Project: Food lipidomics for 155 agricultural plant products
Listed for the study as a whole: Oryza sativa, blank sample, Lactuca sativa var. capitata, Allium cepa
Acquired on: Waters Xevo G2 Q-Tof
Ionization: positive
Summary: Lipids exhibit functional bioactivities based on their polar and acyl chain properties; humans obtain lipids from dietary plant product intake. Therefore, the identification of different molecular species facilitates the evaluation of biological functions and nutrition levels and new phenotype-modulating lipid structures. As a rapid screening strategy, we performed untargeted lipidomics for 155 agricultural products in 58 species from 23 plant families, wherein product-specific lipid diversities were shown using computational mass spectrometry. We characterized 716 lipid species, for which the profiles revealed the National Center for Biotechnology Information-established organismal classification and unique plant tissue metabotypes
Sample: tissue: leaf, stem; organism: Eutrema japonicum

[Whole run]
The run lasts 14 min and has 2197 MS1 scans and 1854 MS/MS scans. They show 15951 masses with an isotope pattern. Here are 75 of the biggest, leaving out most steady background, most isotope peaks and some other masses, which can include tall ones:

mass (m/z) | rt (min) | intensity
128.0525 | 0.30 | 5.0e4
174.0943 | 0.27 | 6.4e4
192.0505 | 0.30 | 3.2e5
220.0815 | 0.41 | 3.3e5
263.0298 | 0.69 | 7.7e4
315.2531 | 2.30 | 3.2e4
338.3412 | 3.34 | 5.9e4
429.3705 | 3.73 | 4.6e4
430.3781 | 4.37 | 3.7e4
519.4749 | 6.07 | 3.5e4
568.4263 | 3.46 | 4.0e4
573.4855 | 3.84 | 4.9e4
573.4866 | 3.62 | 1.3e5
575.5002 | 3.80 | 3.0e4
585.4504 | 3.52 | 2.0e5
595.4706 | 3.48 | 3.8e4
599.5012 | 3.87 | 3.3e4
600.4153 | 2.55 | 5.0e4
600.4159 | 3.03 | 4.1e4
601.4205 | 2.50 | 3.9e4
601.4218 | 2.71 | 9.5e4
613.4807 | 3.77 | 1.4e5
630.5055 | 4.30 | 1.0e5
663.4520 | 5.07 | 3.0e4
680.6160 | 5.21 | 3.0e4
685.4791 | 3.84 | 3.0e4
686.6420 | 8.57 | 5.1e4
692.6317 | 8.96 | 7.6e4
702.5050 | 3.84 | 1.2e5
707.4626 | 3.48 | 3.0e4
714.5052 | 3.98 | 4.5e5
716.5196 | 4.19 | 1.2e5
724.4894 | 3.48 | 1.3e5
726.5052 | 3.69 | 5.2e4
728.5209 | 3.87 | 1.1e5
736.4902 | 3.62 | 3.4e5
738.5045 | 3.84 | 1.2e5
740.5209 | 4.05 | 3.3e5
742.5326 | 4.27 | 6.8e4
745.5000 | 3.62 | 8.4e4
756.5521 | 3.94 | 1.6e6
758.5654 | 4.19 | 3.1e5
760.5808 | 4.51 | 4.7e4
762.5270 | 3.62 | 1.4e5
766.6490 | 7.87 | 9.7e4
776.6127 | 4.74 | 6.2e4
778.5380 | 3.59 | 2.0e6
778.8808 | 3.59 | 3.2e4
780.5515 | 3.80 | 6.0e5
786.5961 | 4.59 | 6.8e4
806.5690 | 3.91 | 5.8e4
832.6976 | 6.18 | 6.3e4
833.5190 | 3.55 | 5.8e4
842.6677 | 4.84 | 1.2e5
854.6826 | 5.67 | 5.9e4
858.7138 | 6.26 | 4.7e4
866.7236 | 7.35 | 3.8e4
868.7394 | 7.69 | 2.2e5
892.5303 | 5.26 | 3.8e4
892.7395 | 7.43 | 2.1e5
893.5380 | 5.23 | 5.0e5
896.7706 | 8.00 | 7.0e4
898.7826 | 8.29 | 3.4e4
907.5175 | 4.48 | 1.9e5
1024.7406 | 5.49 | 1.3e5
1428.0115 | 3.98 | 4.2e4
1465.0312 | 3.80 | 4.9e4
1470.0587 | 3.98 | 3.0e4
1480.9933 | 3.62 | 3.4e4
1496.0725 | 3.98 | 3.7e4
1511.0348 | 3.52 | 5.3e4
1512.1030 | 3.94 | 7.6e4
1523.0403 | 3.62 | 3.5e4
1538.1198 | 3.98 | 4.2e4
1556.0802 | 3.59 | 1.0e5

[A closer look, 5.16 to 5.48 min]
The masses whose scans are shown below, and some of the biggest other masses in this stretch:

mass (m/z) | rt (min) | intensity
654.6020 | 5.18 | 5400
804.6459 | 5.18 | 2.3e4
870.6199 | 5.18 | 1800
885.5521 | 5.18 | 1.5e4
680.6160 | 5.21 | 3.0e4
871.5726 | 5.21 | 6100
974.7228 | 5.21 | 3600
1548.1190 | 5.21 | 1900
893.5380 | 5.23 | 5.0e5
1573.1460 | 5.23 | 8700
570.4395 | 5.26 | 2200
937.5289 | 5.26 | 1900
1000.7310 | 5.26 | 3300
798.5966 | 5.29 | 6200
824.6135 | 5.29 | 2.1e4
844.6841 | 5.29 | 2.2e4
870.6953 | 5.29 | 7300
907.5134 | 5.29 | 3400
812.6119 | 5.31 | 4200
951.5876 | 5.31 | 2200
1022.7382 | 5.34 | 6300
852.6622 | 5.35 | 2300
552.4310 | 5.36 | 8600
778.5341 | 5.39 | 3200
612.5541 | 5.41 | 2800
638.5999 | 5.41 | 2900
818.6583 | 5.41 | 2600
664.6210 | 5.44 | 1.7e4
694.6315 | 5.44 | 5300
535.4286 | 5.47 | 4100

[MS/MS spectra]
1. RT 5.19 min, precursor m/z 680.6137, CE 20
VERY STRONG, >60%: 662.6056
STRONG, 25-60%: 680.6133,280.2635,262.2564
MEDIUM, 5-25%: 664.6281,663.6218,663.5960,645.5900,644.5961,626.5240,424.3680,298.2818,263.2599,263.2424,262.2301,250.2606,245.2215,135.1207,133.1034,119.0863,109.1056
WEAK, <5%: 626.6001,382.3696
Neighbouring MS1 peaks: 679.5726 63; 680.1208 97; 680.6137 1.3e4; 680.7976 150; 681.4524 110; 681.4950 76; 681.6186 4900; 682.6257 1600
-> Likely formula C42H81NO5 ([M+H]+, ion C42H82NO5+). A better scan would help confirm this. Estimated probability 0.75.
Peaks: 119.0863 C9H11+ | 280.2635 C18H34NO+ | 382.3696 C24H48NO2+ | 644.5961 C42H78NO3+ (loss of 2 H2O) | 662.6056 C42H80NO4+ (loss of H2O) | 663.5960 C42H79O5+ (loss of NH3) | 680.6133 C42H82NO5+ (precursor)

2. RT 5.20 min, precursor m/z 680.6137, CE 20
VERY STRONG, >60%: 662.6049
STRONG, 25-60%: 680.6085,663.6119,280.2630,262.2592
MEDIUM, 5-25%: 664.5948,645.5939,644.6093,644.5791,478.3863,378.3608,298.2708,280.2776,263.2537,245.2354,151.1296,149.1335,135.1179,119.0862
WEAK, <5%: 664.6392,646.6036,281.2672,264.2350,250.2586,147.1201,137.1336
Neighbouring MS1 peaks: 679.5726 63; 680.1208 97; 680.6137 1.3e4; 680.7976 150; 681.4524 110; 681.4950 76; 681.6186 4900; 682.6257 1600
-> Tentatively the lipid Cer 42:2;O4 (C42H81NO5, [M+H]+). Estimated probability 0.59.
Peaks: 119.0862 C9H11+ | 135.1179 C10H15+ | 137.1336 C10H17+ | 149.1335 C11H17+ | 264.2350 C17H30NO+ | 280.2630 C18H34NO+ | 298.2708 C18H36NO2+ | 662.6049 C42H80NO4+ (loss of H2O) | 664.5948 C41H78NO5+ (loss of CH4)

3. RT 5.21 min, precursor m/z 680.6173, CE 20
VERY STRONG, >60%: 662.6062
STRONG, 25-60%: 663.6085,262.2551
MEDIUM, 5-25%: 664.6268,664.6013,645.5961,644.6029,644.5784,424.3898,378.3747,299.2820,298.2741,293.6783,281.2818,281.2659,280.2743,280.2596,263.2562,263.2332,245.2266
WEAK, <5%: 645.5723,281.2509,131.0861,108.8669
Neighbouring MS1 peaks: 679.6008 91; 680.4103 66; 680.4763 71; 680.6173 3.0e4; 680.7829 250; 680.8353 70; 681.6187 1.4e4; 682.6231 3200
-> Likely formula C42H81NO5 ([M+H]+, ion C42H82NO5+). Estimated probability 0.81.
Peaks: 131.0861 C10H11+ | 245.2266 C18H29+ | 262.2551 C18H32N+ | 281.2818 C19H37O+ | 298.2741 C18H36NO2+ | 378.3747 C25H48NO+ | 644.6029 C42H78NO3+ (loss of 2 H2O) | 662.6062 C42H80NO4+ (loss of H2O)

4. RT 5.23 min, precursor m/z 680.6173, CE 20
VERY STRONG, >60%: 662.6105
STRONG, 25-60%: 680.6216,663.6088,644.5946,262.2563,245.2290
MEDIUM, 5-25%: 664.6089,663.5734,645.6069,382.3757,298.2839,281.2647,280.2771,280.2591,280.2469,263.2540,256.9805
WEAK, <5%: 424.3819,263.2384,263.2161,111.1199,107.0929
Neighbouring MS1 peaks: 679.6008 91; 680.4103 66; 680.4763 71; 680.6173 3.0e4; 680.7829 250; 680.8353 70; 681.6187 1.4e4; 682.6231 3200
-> Likely formula C42H81NO5 ([M+H]+, ion C42H82NO5+). Estimated probability 0.74.
Peaks: 245.2290 C18H29+ | 263.2384 C18H31O+ | 424.3819 C26H50NO3+ | 644.5946 C42H78NO3+ (loss of 2 H2O) | 662.6105 C42H80NO4+ (loss of H2O) | 680.6216 C42H82NO5+ (precursor)

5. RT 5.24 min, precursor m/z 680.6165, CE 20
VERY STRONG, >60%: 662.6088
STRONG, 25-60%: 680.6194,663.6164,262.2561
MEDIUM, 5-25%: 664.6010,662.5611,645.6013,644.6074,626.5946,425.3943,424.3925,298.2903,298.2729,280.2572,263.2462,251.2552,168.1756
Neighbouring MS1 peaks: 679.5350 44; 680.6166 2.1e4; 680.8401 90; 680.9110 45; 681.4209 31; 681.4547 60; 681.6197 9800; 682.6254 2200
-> Tentatively the lipid Cer 42:2;O4 (C42H81NO5, [M+H]+). Estimated probability 0.59.
Peaks: 168.1756 C11H22N+ | 298.2729 C18H36NO2+ | 425.3943 C27H53O3+ | 662.6088 C42H80NO4+ (loss of H2O) | 680.6194 C42H82NO5+ (precursor)

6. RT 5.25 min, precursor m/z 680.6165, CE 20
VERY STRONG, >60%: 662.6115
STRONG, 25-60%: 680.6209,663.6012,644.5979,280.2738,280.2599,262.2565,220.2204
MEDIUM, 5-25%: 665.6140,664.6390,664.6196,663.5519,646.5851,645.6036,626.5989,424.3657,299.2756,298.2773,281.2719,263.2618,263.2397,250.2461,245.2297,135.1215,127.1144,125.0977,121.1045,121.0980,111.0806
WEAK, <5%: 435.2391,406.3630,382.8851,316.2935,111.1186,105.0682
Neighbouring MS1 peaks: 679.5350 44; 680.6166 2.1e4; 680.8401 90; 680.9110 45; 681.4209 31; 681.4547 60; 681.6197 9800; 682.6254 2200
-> Best ion formula, uncertain: C42H82NO5+. Estimated probability 0.80.
Peaks: 105.0682 C8H9+ | 111.0806 C7H11O+ | 111.1186 C8H15+ | 125.0977 C8H13O+ | 263.2397 C18H31O+ | 298.2773 C18H36NO2+ | 299.2756 C22H35+ | 644.5979 C42H78NO3+ (loss of 2 H2O) | 662.6115 C42H80NO4+ (loss of H2O) | 680.6209 C42H82NO5+ (precursor)

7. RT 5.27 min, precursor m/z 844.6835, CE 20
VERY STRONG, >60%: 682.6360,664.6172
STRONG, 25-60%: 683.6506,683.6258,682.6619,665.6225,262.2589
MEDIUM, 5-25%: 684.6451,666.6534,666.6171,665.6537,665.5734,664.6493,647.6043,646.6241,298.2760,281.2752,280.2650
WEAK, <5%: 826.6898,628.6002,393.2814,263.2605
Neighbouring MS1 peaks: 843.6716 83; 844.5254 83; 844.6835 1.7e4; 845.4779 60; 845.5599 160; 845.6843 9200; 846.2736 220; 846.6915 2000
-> Tentatively the lipid HexCer 42:1;O4 (C48H93NO10, [M+H]+). Estimated probability 0.55.
Peaks: 280.2650 C18H34NO+ | 298.2760 C18H36NO2+ | 646.6241 C46H80N+ | 647.6043 C42H79O4+ | 665.5734 C41H77O6+ | 666.6171 C45H80NO2+ | 666.6534 C46H84NO+ | 682.6360 C42H84NO5+ | 683.6258 C42H83O6+ | 683.6506 C43H87O5+ | 684.6451 C42H86NO5+

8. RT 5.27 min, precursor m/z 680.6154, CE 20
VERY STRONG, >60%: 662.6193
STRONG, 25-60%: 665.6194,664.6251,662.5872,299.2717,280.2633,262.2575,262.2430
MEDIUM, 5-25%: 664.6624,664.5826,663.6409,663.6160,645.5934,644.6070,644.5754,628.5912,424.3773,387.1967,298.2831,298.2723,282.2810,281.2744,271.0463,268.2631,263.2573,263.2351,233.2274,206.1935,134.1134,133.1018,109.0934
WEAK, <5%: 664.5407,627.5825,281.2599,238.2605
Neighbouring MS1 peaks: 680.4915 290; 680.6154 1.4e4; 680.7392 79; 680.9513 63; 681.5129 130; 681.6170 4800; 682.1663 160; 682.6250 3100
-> Best ion formula, uncertain: C42H82NO5+. A better scan would help confirm this.

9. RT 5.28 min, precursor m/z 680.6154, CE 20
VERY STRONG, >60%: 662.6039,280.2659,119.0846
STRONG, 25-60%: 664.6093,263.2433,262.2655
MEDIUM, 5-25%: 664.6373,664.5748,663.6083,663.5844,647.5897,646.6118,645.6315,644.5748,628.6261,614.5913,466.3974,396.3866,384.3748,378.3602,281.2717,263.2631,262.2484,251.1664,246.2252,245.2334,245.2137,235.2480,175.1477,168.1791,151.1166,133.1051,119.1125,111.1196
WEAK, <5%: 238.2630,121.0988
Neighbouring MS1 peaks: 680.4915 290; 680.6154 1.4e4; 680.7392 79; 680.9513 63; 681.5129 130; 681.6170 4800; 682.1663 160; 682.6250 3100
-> Tentatively the lipid Cer 42:1;O5 (C42H83NO6, [M+H-H2O]+). Estimated probability 0.58.
Peaks: 119.0846 C9H11+ | 175.1477 C13H19+ | 280.2659 C18H34NO+ | 396.3866 C25H50NO2+ | 614.5913 C41H76NO2+ | 662.6039 C42H80NO4+ (loss of H2O)

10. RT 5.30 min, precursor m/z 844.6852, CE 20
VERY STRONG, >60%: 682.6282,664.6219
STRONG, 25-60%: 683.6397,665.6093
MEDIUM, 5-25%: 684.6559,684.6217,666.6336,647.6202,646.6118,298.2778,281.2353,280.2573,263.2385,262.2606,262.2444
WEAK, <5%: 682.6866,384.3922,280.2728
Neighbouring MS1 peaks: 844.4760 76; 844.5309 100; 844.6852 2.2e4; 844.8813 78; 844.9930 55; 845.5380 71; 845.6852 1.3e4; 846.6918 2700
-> Tentatively the lipid HexCer 42:1;O4 (C48H93NO10, [M+H]+). Estimated probability 0.59.
Peaks: 263.2385 C18H31O+ | 646.6118 C42H80NO3+ | 664.6219 C42H82NO4+ | 665.6093 C42H81O5+ | 666.6336 C42H84NO4+ | 683.6397 C46H83O3+ | 684.6217 C45H82NO3+ | 684.6559 C42H86NO5+

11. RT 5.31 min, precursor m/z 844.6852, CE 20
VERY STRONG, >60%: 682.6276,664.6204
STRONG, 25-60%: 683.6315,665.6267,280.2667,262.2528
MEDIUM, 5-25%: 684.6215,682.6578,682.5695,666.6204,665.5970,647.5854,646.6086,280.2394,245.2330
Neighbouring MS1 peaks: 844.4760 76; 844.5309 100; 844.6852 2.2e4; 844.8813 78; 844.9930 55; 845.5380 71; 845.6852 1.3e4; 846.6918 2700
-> Likely formula C48H93NO10 ([M+H]+, ion C48H94NO10+). Estimated probability 0.88.
Peaks: 262.2528 C18H32N+ | 280.2667 C18H34NO+ | 646.6086 C42H80NO3+ | 647.5854 C38H79O7+ | 664.6204 C42H82NO4+ | 666.6204 C45H80NO2+ | 682.5695 C40H76NO7+ | 683.6315 C46H83O3+

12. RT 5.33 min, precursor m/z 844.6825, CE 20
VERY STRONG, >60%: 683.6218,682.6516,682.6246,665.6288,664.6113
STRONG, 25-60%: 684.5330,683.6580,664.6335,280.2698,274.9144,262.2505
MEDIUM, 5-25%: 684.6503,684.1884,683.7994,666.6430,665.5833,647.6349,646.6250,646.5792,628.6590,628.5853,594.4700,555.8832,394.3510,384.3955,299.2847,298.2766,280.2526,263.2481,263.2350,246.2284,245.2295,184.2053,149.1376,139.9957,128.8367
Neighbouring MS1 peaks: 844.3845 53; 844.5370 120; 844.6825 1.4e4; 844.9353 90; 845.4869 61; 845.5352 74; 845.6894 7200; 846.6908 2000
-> Best ion formula, uncertain: C48H94NO10+. Estimated probability 0.52.
Peaks: 184.2053 C12H26N+ | 262.2505 C18H32N+ | 263.2350 C18H31O+ | 298.2766 C18H36NO2+ | 394.3510 C28H44N+ | 628.5853 C38H78NO5+ | 646.6250 C46H80N+ | 647.6349 C43H83O3+ | 664.6335 C46H82NO+ | 665.5833 C45H77O3+ | 665.6288 C46H81O2+ | 666.6430 C42H84NO4+ | 682.6516 C46H84NO2+ | 683.6218 C42H83O6+ | 683.6580 C43H87O5+ | 684.6503 C42H86NO5+

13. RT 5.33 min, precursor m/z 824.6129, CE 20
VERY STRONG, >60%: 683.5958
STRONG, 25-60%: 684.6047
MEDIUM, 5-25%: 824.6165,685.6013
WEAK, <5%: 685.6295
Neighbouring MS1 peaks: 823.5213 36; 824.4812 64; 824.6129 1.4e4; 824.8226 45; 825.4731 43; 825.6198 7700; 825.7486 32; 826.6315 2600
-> [M+H]+ of PE 42:4, C47H86NO8P (rule-based lipid annotation). Only the total of carbons and double bonds is known.
Peaks: 683.5958 C45H79O4+ | 684.6047 C41H83NO4P+ | 824.6165 C47H87NO8P+ (precursor)

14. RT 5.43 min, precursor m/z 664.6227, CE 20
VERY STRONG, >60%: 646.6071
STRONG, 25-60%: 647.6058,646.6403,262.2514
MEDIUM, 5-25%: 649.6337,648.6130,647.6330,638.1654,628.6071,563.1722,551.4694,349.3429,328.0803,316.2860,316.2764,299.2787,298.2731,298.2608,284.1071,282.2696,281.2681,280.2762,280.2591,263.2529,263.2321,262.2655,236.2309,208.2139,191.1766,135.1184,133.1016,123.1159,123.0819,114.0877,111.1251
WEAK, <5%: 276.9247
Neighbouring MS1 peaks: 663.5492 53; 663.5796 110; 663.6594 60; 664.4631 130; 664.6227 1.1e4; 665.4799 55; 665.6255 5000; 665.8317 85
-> Likely formula C42H81NO4 ([M+H]+, ion C42H82NO4+). Estimated probability 0.75.
Peaks: 123.0819 C8H11O+ | 123.1159 C9H15+ | 133.1016 C10H13+ | 135.1184 C10H15+ | 262.2514 C18H32N+ | 298.2731 C18H36NO2+ | 316.2860 C18H38NO3+ | 349.3429 C24H45O+ | 628.6071 C42H78NO2+ (loss of 2 H2O) | 646.6071 C42H80NO3+ (loss of H2O)

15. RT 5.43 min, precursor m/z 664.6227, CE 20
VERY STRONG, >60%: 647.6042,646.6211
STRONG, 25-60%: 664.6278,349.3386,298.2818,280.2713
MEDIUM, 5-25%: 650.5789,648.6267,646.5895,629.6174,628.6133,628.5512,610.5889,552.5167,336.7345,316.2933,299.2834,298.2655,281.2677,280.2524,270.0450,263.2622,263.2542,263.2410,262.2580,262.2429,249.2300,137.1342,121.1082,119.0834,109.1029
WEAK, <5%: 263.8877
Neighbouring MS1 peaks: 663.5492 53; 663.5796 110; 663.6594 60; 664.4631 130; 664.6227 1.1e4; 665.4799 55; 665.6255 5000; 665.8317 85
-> Best ion formula, uncertain: C42H82NO4+.

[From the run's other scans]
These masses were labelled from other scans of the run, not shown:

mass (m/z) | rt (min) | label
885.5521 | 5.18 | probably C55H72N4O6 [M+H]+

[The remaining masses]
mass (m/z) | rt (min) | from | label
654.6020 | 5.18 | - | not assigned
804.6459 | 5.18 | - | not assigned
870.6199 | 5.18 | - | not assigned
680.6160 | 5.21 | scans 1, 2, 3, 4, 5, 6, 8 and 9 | tentatively Cer 42:2;O4, C42H81NO5 [M+H]+
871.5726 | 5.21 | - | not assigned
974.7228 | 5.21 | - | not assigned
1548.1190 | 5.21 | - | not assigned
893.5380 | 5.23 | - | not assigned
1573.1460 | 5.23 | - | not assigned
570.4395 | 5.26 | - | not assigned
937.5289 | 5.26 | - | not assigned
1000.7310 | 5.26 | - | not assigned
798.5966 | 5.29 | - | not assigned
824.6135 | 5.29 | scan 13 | PE 42:4, C47H86NO8P [M+H]+
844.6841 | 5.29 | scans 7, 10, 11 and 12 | tentatively HexCer 42:1;O4, C48H93NO10 [M+H]+
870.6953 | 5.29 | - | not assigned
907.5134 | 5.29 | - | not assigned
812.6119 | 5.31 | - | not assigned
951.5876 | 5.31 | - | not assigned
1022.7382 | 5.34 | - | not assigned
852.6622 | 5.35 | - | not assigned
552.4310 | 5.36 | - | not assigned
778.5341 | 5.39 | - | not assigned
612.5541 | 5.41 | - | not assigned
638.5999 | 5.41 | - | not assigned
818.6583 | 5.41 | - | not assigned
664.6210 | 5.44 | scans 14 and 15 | probably C42H81NO4 [M+H]+
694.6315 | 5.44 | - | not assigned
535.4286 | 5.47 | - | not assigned